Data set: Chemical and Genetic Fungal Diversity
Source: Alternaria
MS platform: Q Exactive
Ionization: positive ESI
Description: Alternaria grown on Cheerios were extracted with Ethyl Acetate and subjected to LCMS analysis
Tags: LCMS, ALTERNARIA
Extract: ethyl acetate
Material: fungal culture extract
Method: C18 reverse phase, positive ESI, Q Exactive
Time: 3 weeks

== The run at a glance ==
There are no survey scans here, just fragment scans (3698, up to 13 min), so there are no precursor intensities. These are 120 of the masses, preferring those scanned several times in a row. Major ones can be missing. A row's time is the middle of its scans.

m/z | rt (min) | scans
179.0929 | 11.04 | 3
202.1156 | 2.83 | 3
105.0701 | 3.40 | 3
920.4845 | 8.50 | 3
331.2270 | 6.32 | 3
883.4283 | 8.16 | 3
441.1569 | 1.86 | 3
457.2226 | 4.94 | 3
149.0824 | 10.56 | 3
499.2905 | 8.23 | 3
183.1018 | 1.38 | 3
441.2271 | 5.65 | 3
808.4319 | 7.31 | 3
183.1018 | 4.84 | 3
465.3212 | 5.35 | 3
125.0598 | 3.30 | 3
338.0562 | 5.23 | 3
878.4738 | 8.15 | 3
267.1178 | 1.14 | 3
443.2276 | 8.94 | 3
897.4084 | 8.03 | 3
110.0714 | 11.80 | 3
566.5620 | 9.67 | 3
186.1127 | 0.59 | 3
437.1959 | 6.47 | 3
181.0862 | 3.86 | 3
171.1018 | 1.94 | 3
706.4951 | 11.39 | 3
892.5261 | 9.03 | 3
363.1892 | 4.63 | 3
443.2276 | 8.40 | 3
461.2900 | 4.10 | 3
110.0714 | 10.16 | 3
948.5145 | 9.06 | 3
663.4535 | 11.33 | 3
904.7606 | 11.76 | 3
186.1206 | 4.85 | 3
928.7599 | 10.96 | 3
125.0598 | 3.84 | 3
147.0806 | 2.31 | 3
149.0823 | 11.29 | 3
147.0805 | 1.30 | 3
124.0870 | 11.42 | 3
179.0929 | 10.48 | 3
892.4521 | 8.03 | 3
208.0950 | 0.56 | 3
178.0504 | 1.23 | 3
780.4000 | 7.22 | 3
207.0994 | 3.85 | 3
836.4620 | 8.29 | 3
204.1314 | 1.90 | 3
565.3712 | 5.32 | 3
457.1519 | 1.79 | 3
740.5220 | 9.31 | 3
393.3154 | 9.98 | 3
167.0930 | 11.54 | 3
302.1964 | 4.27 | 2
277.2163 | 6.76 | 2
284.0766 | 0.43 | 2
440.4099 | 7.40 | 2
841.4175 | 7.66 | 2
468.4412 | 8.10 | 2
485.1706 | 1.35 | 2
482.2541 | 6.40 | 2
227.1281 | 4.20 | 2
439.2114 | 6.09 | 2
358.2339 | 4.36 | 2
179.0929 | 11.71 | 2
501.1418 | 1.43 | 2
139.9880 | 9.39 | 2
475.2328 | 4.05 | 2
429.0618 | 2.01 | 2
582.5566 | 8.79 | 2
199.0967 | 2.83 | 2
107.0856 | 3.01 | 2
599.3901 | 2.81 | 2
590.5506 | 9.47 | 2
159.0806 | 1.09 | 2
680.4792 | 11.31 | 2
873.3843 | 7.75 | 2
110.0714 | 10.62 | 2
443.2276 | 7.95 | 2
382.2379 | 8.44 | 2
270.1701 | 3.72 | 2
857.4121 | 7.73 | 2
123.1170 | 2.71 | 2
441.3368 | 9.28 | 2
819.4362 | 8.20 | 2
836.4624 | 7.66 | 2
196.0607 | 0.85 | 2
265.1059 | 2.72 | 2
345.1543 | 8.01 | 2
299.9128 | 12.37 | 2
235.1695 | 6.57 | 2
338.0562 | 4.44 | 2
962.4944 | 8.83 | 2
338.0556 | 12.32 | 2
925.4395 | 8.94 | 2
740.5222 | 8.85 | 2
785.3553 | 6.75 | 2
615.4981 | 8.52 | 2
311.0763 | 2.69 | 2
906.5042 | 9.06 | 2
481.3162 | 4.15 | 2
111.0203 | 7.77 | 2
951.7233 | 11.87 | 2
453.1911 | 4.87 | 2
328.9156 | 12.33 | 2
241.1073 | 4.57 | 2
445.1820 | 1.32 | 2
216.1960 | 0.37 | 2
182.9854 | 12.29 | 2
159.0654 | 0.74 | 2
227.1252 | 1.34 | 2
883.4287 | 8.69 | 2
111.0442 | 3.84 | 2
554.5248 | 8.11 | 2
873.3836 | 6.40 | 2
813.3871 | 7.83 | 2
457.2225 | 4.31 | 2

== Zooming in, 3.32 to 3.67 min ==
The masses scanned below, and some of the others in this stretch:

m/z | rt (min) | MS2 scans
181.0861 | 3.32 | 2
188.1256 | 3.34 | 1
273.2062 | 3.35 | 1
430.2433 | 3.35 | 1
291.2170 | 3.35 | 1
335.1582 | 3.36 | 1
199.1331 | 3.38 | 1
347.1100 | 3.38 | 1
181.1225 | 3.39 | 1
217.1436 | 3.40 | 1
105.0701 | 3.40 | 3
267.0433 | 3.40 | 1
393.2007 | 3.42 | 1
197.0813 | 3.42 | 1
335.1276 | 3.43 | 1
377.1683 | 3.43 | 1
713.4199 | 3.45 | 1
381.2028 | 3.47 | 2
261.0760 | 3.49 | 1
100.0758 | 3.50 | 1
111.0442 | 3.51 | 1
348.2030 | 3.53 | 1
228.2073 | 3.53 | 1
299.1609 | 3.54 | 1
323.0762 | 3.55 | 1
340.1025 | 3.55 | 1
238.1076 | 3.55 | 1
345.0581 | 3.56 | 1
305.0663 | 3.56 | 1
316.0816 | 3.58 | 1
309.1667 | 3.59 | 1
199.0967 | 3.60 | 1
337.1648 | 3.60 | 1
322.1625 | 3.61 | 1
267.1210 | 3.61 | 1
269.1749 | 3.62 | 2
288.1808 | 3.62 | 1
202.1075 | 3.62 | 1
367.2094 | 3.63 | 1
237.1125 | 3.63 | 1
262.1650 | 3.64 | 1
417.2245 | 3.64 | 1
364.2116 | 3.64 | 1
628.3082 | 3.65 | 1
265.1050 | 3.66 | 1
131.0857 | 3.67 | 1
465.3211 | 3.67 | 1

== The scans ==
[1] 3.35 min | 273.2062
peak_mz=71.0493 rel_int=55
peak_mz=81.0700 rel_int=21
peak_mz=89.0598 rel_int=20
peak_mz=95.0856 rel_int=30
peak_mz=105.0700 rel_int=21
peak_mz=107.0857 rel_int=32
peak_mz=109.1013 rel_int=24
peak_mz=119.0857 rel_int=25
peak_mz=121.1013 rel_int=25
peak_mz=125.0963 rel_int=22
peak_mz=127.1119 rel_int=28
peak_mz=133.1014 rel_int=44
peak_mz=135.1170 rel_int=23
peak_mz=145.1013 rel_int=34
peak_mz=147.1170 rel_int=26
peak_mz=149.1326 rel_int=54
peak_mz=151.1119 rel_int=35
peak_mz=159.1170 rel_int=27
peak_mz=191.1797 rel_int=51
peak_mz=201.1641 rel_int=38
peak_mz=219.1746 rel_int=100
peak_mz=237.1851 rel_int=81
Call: Ion C15H29O4+, likely [M+H]+ of C15H28O4; structure open. Estimated probability 0.96.
Annotated peaks:
71.0493 C4H7O+
81.0700 C6H9+
95.0856 C7H11+
105.0700 C8H9+
107.0857 C8H11+
109.1013 C8H13+
119.0857 C9H11+
125.0963 C8H13O+
127.1119 C8H15O+
133.1014 C10H13+
135.1170 C10H15+
145.1013 C11H13+
147.1170 C11H15+
149.1326 C11H17+
159.1170 C12H15+
191.1797 C14H23+
201.1641 C15H21+
219.1746 C15H23O+ (loss of 3 H2O)
237.1851 C15H25O2+ (loss of 2 H2O)

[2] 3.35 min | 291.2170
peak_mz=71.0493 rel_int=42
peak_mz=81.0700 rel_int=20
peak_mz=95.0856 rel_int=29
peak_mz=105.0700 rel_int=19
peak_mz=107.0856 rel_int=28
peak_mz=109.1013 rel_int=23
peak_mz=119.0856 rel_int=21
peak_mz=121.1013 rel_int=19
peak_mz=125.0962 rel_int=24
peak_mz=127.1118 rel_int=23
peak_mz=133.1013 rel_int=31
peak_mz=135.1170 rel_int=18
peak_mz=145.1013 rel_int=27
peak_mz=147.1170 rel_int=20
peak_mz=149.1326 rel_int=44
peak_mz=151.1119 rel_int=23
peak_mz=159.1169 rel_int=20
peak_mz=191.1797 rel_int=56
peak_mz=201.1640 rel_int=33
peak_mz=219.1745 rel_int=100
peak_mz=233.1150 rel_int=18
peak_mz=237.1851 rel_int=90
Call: Ion C15H31O5+, likely [M+H]+ of C15H30O5; structure open. Estimated probability 0.99.
Annotated peaks:
71.0493 C4H7O+
81.0700 C6H9+
95.0856 C7H11+
105.0700 C8H9+
107.0856 C8H11+
109.1013 C8H13+
119.0856 C9H11+
125.0962 C8H13O+
127.1118 C8H15O+
133.1013 C10H13+
135.1170 C10H15+
145.1013 C11H13+
147.1170 C11H15+
149.1326 C11H17+
151.1119 C10H15O+
159.1169 C12H15+
191.1797 C14H23+
201.1640 C15H21+
219.1745 C15H23O+
237.1851 C15H25O2+ (loss of 3 H2O)

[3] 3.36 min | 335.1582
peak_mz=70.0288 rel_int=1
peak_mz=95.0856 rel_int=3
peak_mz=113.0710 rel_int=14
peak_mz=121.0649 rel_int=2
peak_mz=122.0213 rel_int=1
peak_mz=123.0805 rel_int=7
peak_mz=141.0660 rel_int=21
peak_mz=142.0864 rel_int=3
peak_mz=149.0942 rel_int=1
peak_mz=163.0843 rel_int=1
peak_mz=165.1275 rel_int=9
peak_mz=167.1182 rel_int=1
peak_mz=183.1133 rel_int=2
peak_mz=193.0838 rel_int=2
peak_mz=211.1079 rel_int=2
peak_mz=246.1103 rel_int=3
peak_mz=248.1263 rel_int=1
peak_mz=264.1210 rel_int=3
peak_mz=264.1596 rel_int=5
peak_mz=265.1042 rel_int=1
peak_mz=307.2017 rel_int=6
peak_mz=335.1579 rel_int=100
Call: Ion formula probably C15H24N2NaO5+. Another ion of the same compound would help confirm this. Estimated probability 0.82.
Annotated peaks:
95.0856 C7H11+
113.0710 C5H9N2O+
121.0649 C8H9O+
122.0213 C4H5NNaO2+
123.0805 C8H11O+
141.0660 C6H9N2O2+
142.0864 C7H12NO2+
163.0843 C7H12N2NaO+
165.1275 C11H17O+
167.1182 C9H15N2O+
183.1133 C9H15N2O2+
193.0838 C9H14NaO3+
211.1079 C10H15N2O3+
246.1103 C12H17NNaO3+ (loss of C3H7NO2)
248.1263 C12H19NNaO3+ (loss of C3H5NO2)
264.1210 C12H19NNaO4+ (loss of C3H5NO)
264.1596 C15H22NO3+ (loss of H2NNaO2)
265.1042 C12H18NaO5+ (loss of C3H6N2)
335.1579 C15H24N2NaO5+ precursor

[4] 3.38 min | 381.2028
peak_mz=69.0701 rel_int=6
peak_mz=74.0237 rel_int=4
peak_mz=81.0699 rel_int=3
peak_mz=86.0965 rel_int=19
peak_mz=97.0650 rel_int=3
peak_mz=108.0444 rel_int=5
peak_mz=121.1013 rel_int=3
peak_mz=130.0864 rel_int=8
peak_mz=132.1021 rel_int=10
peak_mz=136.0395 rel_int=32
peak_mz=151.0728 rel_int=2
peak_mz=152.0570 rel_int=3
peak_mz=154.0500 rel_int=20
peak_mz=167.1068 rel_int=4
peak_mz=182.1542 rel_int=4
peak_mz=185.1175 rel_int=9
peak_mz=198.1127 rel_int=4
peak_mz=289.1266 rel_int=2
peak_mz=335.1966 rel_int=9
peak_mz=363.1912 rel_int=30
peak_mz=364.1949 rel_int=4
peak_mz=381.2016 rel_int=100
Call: Level 4: C19H28N2O6 | [M+H]+.
Annotated peaks:
69.0701 C5H9+
74.0237 C2H4NO2+
81.0699 C6H9+
86.0965 C5H12N+
97.0650 C6H9O+
108.0444 C6H6NO+
130.0864 C6H12NO2+
132.1021 C6H14NO2+
136.0395 C7H6NO2+
154.0500 C7H8NO3+
167.1068 C10H15O2+
182.1542 C11H20NO+
185.1175 C10H17O3+
198.1127 C10H16NO3+
335.1966 C18H27N2O4+ (loss of CH2O2)
363.1912 C19H27N2O5+ (loss of H2O)
381.2016 C19H29N2O6+ precursor

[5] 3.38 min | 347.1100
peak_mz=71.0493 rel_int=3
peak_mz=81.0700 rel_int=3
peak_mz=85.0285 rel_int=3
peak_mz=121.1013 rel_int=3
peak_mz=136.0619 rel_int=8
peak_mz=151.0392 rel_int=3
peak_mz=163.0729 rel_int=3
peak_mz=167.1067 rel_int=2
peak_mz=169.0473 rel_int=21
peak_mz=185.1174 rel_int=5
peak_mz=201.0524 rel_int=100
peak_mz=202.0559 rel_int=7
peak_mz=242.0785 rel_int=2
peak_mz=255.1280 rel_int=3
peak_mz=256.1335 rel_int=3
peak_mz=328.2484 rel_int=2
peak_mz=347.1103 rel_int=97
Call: Ion C16H20NaO7+, likely [M+Na]+ of C16H20O7; structure open. Estimated probability 0.96.
Annotated peaks:
169.0473 C6H10NaO4+
185.1174 C10H17O3+
201.0524 C10H10NaO3+
347.1103 C16H20NaO7+ precursor

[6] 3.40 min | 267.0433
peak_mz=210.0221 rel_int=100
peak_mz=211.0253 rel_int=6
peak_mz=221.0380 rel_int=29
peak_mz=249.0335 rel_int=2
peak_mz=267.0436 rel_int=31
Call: Ion C11H11N2O4S+, likely [M+H]+ of C11H10N2O4S; structure open. Estimated probability 0.96. Class: Carboxylic acids and derivatives.
Annotated peaks:
210.0221 C9H8NO3S+ (loss of C2H3NO)
221.0380 C10H9N2O2S+ (loss of CH2O2)
267.0436 C11H11N2O4S+ precursor
Ranked candidates for C11H10N2O4S [M+H]+:
COc1ccc2nc(C(=O)NCC(=O)O)sc2c1, p=0.48
something else, p=0.52

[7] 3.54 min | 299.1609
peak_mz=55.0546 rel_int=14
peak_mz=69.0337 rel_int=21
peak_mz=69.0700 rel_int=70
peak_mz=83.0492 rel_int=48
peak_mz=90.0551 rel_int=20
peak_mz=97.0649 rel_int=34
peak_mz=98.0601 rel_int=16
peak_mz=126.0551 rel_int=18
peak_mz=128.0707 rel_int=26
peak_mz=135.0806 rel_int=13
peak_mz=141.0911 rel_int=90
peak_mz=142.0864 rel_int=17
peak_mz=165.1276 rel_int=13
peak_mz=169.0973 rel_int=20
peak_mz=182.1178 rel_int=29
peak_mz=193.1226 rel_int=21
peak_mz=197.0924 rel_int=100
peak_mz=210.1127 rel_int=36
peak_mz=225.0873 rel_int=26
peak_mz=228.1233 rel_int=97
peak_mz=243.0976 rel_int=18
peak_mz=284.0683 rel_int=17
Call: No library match. Candidate ion formulas, none certain: C14H23N2O5+, score 0.26. Mass differences fit C4H8 to 243.0976. Small ions: 169.0973 C8H13N2O2+, 165.1276 C11H17O+, 142.0864 C7H12NO2+, 141.0911 C8H13O2+, 135.0806 C9H11O+, 128.0707 C6H10NO2+, 126.0551 C6H8NO2+, 98.0601 C5H8NO+, 97.0649 C6H9O+, 90.0551 C3H8NO2+, 83.0492 C5H7O+, 69.0700 C5H9+, 69.0337 C4H5O+, 55.0546 C4H7+.

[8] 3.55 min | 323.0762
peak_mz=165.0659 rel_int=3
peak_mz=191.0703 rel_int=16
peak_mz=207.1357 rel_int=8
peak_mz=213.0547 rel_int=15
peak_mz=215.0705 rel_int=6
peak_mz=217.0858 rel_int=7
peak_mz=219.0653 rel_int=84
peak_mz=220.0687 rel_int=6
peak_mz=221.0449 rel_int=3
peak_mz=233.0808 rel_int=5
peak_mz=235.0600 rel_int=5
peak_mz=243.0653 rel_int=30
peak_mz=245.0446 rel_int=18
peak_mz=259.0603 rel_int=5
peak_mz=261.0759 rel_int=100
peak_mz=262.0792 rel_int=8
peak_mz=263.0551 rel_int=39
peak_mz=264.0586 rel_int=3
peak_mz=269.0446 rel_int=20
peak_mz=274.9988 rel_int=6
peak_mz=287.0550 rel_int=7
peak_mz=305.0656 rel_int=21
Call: Ion C15H15O8+, likely [M+H]+ of C15H14O8; structure open. Estimated probability 0.99.
Annotated peaks:
191.0703 C11H11O3+
213.0547 C13H9O3+
215.0705 C13H11O3+
217.0858 C13H13O3+
219.0653 C12H11O4+
233.0808 C13H13O4+ (loss of C2H2O4)
235.0600 C12H11O5+ (loss of C3H4O3)
243.0653 C14H11O4+ (loss of CH4O4)
245.0446 C13H9O5+ (loss of C2H6O3)
259.0603 C14H11O5+ (loss of CH2O2 + H2O)
261.0759 C14H13O5+ (loss of CH2O3)
263.0551 C13H11O6+ (loss of C2H4O2)
269.0446 C15H9O5+ (loss of 3 H2O)
287.0550 C15H11O6+ (loss of 2 H2O)
305.0656 C15H13O7+ (loss of H2O)
Ranked candidates for C15H14O8 [M+H]+:
COc1cc(O)c(C(=O)O)c(C2=CC(=O)OC2(C)CC(=O)O)c1, p=0.32
COc1cc(O)c2c(c1)C1(CC(=O)O)OC(=O)CC1(C)OC2=O, p=0.08
COc1cc(O)c2c(c1)C(=CC(=O)O)C(C)(CC(=O)O)OC2=O, p=0.06
something else, p=0.54

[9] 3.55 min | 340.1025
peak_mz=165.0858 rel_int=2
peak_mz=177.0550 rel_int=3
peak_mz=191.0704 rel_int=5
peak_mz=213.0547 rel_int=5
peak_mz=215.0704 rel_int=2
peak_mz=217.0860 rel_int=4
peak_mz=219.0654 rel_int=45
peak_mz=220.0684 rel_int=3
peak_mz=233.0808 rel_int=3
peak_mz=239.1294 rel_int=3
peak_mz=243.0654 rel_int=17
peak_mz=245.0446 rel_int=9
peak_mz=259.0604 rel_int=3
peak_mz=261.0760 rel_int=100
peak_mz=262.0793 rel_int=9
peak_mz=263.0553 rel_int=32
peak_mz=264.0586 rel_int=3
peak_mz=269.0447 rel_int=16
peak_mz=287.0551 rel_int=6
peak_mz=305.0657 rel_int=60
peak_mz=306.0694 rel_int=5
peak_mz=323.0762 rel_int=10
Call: Elutes with scan 8, and the two masses fit one molecule, C15H14O8, as [M+H]+ there and [M+NH4]+ here. So this ion is probably C15H18NO8+.
Annotated peaks:
191.0704 C11H11O3+
213.0547 C13H9O3+
217.0860 C13H13O3+
219.0654 C12H11O4+
243.0654 C14H11O4+
245.0446 C13H9O5+
261.0760 C14H13O5+ (loss of CH5NO3)
263.0553 C13H11O6+ (loss of C2H7NO2)
269.0447 C15H9O5+
287.0551 C15H11O6+ (loss of 2 H2O + NH3)
305.0657 C15H13O7+ (loss of H2O + NH3)
323.0762 C15H15O8+ (loss of NH3)

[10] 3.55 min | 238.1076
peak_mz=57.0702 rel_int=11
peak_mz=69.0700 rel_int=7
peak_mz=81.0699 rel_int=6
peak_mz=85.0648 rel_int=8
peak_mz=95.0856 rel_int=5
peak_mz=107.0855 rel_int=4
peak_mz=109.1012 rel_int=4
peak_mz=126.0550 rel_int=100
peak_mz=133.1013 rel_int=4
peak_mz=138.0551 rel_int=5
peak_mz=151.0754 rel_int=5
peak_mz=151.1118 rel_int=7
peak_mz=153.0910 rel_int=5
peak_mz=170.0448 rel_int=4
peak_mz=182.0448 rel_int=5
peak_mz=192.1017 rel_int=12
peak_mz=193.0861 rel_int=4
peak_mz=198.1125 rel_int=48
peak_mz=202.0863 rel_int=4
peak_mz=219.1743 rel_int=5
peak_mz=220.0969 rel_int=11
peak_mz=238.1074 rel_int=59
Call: Ion C12H16NO4+, likely [M+H]+ of C12H15NO4; structure open. Estimated probability 0.85.
Annotated peaks:
57.0702 C4H9+
69.0700 C5H9+
81.0699 C6H9+
85.0648 C5H9O+
95.0856 C7H11+
107.0855 C8H11+
126.0550 C6H8NO2+
133.1013 C10H13+
138.0551 C7H8NO2+
151.0754 C9H11O2+ (loss of C3H5NO2)
151.1118 C10H15O+ (loss of C2HNO3)
153.0910 C9H13O2+ (loss of C3H3NO2)
170.0448 C7H8NO4+ (loss of C5H8)
182.0448 C8H8NO4+ (loss of C4H8)
192.1017 C11H14NO2+ (loss of CH2O2)
220.0969 C12H14NO3+ (loss of H2O)
238.1074 C12H16NO4+ precursor
Ranked candidates for C12H15NO4 [M+H]+:
CC1=CC(=O)C2(OC2C(=O)CC(C)C)C(=O)N1, p=0.41
Fruit rot toxin A, CCC(C)C(=O)C1OC12C(=O)C=C(C)N=C2O, p=0.14
Isoflavipucine, Cc1cc2c(c(O)n1)OC(C(=O)CC(C)C)O2, p=0.08
something else, p=0.37

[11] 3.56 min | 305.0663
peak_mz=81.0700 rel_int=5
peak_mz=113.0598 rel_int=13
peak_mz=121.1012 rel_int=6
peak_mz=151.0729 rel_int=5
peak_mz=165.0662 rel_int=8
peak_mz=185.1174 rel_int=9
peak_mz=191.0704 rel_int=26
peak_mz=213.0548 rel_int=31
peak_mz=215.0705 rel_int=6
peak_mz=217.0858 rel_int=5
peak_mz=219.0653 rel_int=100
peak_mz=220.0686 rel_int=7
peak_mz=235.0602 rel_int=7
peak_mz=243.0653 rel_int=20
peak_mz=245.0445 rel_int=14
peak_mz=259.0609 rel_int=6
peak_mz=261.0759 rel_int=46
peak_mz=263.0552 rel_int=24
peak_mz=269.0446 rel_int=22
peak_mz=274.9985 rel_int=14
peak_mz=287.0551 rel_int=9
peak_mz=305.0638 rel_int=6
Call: Comes out with scan 8, and the two masses fit one molecule, C15H14O8, as [M+H]+ there and [M+H-H2O]+ here. The ion is then C15H13O7+.
Annotated peaks:
191.0704 C11H11O3+
213.0548 C13H9O3+ (loss of C2H4O4)
215.0705 C13H11O3+ (loss of C2H2O4)
217.0858 C13H13O3+ (loss of C2O4)
219.0653 C12H11O4+ (loss of C3H2O3)
235.0602 C12H11O5+ (loss of C3H2O2)
243.0653 C14H11O4+ (loss of CH2O3)
245.0445 C13H9O5+ (loss of C2H4O2)
259.0609 C14H11O5+ (loss of CH2O2)
261.0759 C14H13O5+ (loss of CO2)
263.0552 C13H11O6+ (loss of C2H2O)
269.0446 C15H9O5+ (loss of 2 H2O)
287.0551 C15H11O6+ (loss of H2O)
305.0638 C15H13O7+ precursor

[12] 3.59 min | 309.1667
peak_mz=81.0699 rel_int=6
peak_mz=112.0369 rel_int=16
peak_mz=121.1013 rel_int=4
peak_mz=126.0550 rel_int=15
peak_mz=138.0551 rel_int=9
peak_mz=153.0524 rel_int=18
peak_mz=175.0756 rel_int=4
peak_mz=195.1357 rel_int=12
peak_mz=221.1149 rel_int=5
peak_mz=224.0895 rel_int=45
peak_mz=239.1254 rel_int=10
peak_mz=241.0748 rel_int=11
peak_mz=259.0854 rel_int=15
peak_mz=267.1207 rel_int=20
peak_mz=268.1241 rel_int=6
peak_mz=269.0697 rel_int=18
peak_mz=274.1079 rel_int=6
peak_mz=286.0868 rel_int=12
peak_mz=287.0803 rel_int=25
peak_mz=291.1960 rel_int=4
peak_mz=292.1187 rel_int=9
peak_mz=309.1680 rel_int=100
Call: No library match. No formula scored well. Mass differences fit C3H6 to 267.1207. Small ions: 81.0699 C6H9+.

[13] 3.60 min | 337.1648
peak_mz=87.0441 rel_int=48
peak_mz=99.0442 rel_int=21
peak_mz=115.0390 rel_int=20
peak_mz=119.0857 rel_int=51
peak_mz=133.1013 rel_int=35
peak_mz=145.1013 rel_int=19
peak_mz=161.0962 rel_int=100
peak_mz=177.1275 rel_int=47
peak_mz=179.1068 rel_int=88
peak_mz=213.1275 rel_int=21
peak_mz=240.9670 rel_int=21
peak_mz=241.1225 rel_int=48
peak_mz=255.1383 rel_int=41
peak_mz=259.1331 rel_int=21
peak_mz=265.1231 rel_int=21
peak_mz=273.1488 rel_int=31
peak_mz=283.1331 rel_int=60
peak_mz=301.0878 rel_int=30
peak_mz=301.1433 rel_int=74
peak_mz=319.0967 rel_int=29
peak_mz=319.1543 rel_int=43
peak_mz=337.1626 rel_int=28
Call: Ion C18H25O6+, likely [M+H]+ of C18H24O6; structure open. Estimated probability 0.77.
Annotated peaks:
87.0441 C4H7O2+
99.0442 C5H7O2+
115.0390 C5H7O3+
119.0857 C9H11+
133.1013 C10H13+
145.1013 C11H13+
161.0962 C11H13O+
177.1275 C12H17O+
179.1068 C11H15O2+
213.1275 C15H17O+
241.1225 C16H17O2+
255.1383 C17H19O2+
259.1331 C16H19O3+ (loss of C2H6O3)
265.1231 C18H17O2+
273.1488 C17H21O3+ (loss of CH2O2 + H2O)
283.1331 C18H19O3+ (loss of 3 H2O)
301.1433 C18H21O4+ (loss of 2 H2O)
319.1543 C18H23O5+ (loss of H2O)
337.1626 C18H25O6+ precursor

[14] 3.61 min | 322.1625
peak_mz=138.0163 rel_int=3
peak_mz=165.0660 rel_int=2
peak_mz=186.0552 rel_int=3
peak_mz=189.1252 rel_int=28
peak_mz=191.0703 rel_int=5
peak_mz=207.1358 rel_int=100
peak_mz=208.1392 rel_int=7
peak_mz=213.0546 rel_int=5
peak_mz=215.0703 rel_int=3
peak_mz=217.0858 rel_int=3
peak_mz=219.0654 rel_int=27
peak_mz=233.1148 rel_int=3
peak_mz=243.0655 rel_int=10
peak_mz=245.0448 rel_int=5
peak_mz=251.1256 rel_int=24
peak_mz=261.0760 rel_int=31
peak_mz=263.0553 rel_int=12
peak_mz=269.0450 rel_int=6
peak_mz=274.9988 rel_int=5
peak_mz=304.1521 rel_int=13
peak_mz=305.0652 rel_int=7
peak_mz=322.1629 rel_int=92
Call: Ion formula probably C15H25NNaO5+. This scan alone may not settle the call. Estimated probability 0.79.
Annotated peaks:
189.1252 C11H18NaO+
207.1358 C11H20NaO2+
251.1256 C12H20NaO4+ (loss of C3H5NO)
304.1521 C15H23NNaO4+ (loss of H2O)
322.1629 C15H25NNaO5+ precursor

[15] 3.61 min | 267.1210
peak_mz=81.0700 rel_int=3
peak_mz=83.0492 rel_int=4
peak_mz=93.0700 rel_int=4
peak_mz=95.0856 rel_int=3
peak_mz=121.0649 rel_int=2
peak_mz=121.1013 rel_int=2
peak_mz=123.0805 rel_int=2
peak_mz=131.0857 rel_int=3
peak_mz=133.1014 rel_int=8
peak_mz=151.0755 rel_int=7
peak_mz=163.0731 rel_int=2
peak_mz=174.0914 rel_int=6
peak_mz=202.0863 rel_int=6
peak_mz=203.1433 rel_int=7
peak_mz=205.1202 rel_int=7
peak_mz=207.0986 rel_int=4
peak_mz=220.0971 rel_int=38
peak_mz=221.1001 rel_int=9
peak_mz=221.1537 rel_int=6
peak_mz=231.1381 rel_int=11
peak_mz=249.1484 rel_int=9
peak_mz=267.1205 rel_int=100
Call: Ion formula probably C12H20NaO5+. Another ion of the same compound would help confirm this.

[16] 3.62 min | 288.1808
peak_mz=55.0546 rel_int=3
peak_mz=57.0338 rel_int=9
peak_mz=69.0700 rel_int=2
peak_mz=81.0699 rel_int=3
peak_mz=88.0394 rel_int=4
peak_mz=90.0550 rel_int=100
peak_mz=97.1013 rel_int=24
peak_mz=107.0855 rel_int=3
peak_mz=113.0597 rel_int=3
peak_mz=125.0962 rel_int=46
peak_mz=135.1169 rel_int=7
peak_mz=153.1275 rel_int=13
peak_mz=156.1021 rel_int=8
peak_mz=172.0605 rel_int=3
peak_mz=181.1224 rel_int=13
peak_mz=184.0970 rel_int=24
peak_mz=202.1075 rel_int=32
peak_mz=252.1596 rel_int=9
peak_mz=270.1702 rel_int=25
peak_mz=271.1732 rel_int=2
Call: Ion C14H26NO5+, likely [M+H]+ of C14H25NO5; structure open. Estimated probability 0.96.
Annotated peaks:
57.0338 C3H5O+
88.0394 C3H6NO2+
90.0550 C3H8NO2+
97.1013 C7H13+
125.0962 C8H13O+
135.1169 C10H15+
153.1275 C10H17O+
156.1021 C8H14NO2+
181.1224 C11H17O2+
184.0970 C9H14NO3+
202.1075 C9H16NO4+ (loss of C5H10O)
252.1596 C14H22NO3+ (loss of 2 H2O)
270.1702 C14H24NO4+ (loss of H2O)

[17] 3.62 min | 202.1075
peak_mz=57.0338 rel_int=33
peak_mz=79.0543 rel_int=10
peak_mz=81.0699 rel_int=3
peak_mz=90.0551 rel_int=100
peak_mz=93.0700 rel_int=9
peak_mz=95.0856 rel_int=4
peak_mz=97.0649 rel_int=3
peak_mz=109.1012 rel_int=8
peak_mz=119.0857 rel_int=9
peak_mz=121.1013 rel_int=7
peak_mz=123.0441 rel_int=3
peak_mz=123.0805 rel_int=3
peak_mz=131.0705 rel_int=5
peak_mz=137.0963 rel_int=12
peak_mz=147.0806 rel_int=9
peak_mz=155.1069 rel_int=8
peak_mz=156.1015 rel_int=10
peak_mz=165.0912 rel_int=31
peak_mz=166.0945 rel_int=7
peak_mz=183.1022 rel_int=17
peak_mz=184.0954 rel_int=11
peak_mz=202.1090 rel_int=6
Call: Ion C9H16NO4+, likely [M+H]+ of C9H15NO4; structure open. Estimated probability 0.93.
Annotated peaks:
57.0338 C3H5O+
79.0543 C6H7+
90.0551 C3H8NO2+
93.0700 C7H9+
109.1012 C8H13+ (loss of CH3NO4)
131.0705 C6H11O3+ (loss of C3H5NO)
156.1015 C8H14NO2+ (loss of CH2O2)
202.1090 C9H16NO4+ precursor

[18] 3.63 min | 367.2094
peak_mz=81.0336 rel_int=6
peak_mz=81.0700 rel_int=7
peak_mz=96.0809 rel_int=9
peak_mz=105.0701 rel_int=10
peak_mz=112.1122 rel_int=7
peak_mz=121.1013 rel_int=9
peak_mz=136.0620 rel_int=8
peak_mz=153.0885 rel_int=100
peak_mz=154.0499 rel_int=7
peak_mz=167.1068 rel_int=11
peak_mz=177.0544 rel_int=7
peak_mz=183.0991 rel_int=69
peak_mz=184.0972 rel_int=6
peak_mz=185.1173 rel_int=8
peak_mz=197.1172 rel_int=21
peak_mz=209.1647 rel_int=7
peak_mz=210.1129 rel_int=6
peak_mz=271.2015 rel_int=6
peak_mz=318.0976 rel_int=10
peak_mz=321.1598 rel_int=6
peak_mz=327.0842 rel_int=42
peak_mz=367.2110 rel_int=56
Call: Ion formula probably C18H32NaO6+. This scan alone may not settle the call. Estimated probability 0.81.
Annotated peaks:
81.0336 C5H5O+
81.0700 C6H9+
105.0701 C8H9+
153.0885 C7H14NaO2+
167.1068 C10H15O2+
177.0544 C10H9O3+
183.0991 C8H16NaO3+
185.1173 C10H17O3+
197.1172 C11H17O3+
367.2110 C18H32NaO6+ precursor

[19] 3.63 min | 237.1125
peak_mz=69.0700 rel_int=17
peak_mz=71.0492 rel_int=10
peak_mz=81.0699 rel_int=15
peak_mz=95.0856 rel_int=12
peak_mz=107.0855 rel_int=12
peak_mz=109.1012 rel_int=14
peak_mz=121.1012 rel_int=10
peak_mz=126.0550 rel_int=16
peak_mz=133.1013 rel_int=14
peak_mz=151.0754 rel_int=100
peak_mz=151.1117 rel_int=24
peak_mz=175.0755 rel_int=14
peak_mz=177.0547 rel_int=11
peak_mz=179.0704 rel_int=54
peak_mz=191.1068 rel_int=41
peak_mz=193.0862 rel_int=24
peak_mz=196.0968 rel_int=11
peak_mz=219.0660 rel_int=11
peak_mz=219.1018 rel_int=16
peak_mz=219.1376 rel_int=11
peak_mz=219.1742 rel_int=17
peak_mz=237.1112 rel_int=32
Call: Ion C13H17O4+, likely [M+H]+ of C13H16O4; structure open. Estimated probability 0.82.
Annotated peaks:
69.0700 C5H9+
71.0492 C4H7O+
81.0699 C6H9+
95.0856 C7H11+
107.0855 C8H11+
109.1012 C8H13+
133.1013 C10H13+
151.0754 C9H11O2+ (loss of C4H6O2)
151.1117 C10H15O+ (loss of C3H2O3)
175.0755 C11H11O2+ (loss of C2H6O2)
177.0547 C10H9O3+ (loss of C3H8O)
179.0704 C10H11O3+ (loss of C3H6O)
191.1068 C12H15O2+ (loss of CH2O2)
193.0862 C11H13O3+ (loss of C2H4O)
219.1018 C13H15O3+ (loss of H2O)
237.1112 C13H17O4+ precursor

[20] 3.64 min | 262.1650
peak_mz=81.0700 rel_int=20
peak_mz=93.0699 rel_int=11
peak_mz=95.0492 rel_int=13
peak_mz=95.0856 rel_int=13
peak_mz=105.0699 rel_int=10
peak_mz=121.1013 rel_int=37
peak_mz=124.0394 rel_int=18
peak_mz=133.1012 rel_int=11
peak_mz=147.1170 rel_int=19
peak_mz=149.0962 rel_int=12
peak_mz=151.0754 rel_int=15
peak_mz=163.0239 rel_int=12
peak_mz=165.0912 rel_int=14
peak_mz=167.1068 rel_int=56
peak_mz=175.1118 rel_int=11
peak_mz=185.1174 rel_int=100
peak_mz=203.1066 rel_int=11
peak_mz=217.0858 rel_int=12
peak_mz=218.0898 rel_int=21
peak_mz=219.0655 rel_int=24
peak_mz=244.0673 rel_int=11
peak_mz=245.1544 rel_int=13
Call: Composition C12H24NO5+; not identified further. Another ion of the same compound would help confirm this. Estimated probability 0.97.
Annotated peaks:
81.0700 C6H9+
93.0699 C7H9+
95.0492 C6H7O+
95.0856 C7H11+
105.0699 C8H9+
124.0394 C6H6NO2+
133.1012 C10H13+
147.1170 C11H15+
149.0962 C10H13O+
151.0754 C9H11O2+
165.0912 C10H13O2+
167.1068 C10H15O2+
185.1174 C10H17O3+ (loss of C2H7NO2)

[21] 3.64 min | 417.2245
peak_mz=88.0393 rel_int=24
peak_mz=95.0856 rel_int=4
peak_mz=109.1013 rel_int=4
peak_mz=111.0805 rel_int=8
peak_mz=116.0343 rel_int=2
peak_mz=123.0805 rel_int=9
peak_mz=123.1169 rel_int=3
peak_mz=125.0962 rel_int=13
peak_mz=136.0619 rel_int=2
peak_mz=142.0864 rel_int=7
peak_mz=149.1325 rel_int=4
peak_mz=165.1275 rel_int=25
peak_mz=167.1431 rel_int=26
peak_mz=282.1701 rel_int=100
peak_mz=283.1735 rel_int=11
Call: Ion formula probably C22H34NaO6+. This scan alone may not settle the call. Some main peaks are unassigned, so the spectrum may be mixed.

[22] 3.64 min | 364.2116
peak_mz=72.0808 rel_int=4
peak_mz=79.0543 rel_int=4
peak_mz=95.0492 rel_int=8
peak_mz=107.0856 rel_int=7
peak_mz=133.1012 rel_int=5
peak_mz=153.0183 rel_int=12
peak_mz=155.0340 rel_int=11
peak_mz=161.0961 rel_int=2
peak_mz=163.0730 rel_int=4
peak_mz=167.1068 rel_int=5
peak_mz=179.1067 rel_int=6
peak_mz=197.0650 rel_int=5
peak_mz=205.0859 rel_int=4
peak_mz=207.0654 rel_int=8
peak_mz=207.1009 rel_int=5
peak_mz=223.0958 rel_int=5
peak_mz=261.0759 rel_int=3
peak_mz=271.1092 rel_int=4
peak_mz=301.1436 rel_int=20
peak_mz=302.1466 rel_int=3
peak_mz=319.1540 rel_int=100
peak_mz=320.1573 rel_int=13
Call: Composition C20H30NO5+; not identified further. Estimated probability 0.98.
Annotated peaks:
95.0492 C6H7O+
107.0856 C8H11+
133.1012 C10H13+
153.0183 C7H5O4+
155.0340 C7H7O4+
167.1068 C10H15O2+
179.1067 C11H15O2+
207.0654 C11H11O4+
207.1009 C12H15O3+
223.0958 C12H15O4+
301.1436 C18H21O4+
319.1540 C18H23O5+ (loss of C2H7N)

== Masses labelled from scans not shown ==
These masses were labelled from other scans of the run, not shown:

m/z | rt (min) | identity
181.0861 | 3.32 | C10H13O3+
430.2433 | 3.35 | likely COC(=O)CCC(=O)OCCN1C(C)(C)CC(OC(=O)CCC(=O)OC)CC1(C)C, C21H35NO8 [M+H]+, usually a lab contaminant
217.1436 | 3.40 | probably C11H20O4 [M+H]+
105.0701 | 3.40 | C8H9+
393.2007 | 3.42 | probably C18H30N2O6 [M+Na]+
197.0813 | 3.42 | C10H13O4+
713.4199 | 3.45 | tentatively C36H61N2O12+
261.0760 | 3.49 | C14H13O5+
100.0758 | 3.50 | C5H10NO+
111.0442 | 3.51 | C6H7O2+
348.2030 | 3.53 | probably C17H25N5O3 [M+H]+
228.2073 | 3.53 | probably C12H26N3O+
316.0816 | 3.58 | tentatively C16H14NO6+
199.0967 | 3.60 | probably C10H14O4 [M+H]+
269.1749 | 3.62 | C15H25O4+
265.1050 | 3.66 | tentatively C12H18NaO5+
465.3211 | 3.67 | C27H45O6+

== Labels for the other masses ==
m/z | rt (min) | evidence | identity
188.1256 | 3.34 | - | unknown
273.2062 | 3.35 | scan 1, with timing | probably [M+H-H2O]+ of the molecule that gives 291.2170 (C15H30O5)
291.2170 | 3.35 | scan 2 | probably C15H30O5 [M+H]+
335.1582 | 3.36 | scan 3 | tentatively C15H24N2NaO5+
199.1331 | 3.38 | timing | probably [M+H-H2O]+ of the molecule that gives 217.1436 (C11H20O4)
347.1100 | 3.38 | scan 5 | probably C16H20O7 [M+Na]+
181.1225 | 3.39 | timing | probably [M+H-2H2O]+ of the molecule that gives 217.1436 (C11H20O4)
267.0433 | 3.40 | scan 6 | probably C11H10N2O4S [M+H]+
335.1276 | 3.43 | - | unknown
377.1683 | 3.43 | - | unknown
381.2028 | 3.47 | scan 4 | probably C19H28N2O6 [M+H]+
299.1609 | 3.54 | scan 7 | unknown
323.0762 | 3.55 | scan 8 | probably C15H14O8 [M+H]+
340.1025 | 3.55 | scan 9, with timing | probably [M+NH4]+ of the molecule that gives 323.0762 (C15H14O8)
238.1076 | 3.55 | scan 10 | probably C12H15NO4 [M+H]+
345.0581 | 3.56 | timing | probably [M+Na]+ of the molecule that gives 323.0762 (C15H14O8)
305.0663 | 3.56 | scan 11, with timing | probably [M+H-H2O]+ of the molecule that gives 323.0762 (C15H14O8)
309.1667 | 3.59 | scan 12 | unknown
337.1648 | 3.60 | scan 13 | probably C18H24O6 [M+H]+
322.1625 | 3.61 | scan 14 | tentatively C15H25NNaO5+
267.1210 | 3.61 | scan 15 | tentatively C12H20NaO5+
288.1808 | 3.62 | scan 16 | probably C14H25NO5 [M+H]+
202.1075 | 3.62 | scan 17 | probably C9H15NO4 [M+H]+
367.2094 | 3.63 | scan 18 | tentatively C18H32NaO6+
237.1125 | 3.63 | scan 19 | probably C13H16O4 [M+H]+
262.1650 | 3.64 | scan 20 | probably C12H24NO5+
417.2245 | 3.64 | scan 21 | tentatively C22H34NaO6+ (the spectrum may be mixed)
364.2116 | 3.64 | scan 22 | C20H30NO5+
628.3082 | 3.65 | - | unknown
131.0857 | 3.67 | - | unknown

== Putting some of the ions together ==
- At 3.35 min, 2 masses probably come from one molecule, C15H30O5: 291.2170 [M+H]+ and 273.2062 [M+H-H2O]+.
- At 3.40 min, 3 masses probably come from one molecule, C11H20O4: 217.1436 [M+H]+, 199.1331 [M+H-H2O]+ and 181.1225 [M+H-2H2O]+.
- At 3.55 min, 4 masses probably come from one molecule, C15H14O8: 323.0762 [M+H]+, 345.0581 [M+Na]+, 340.1025 [M+NH4]+ and 305.0663 [M+H-H2O]+.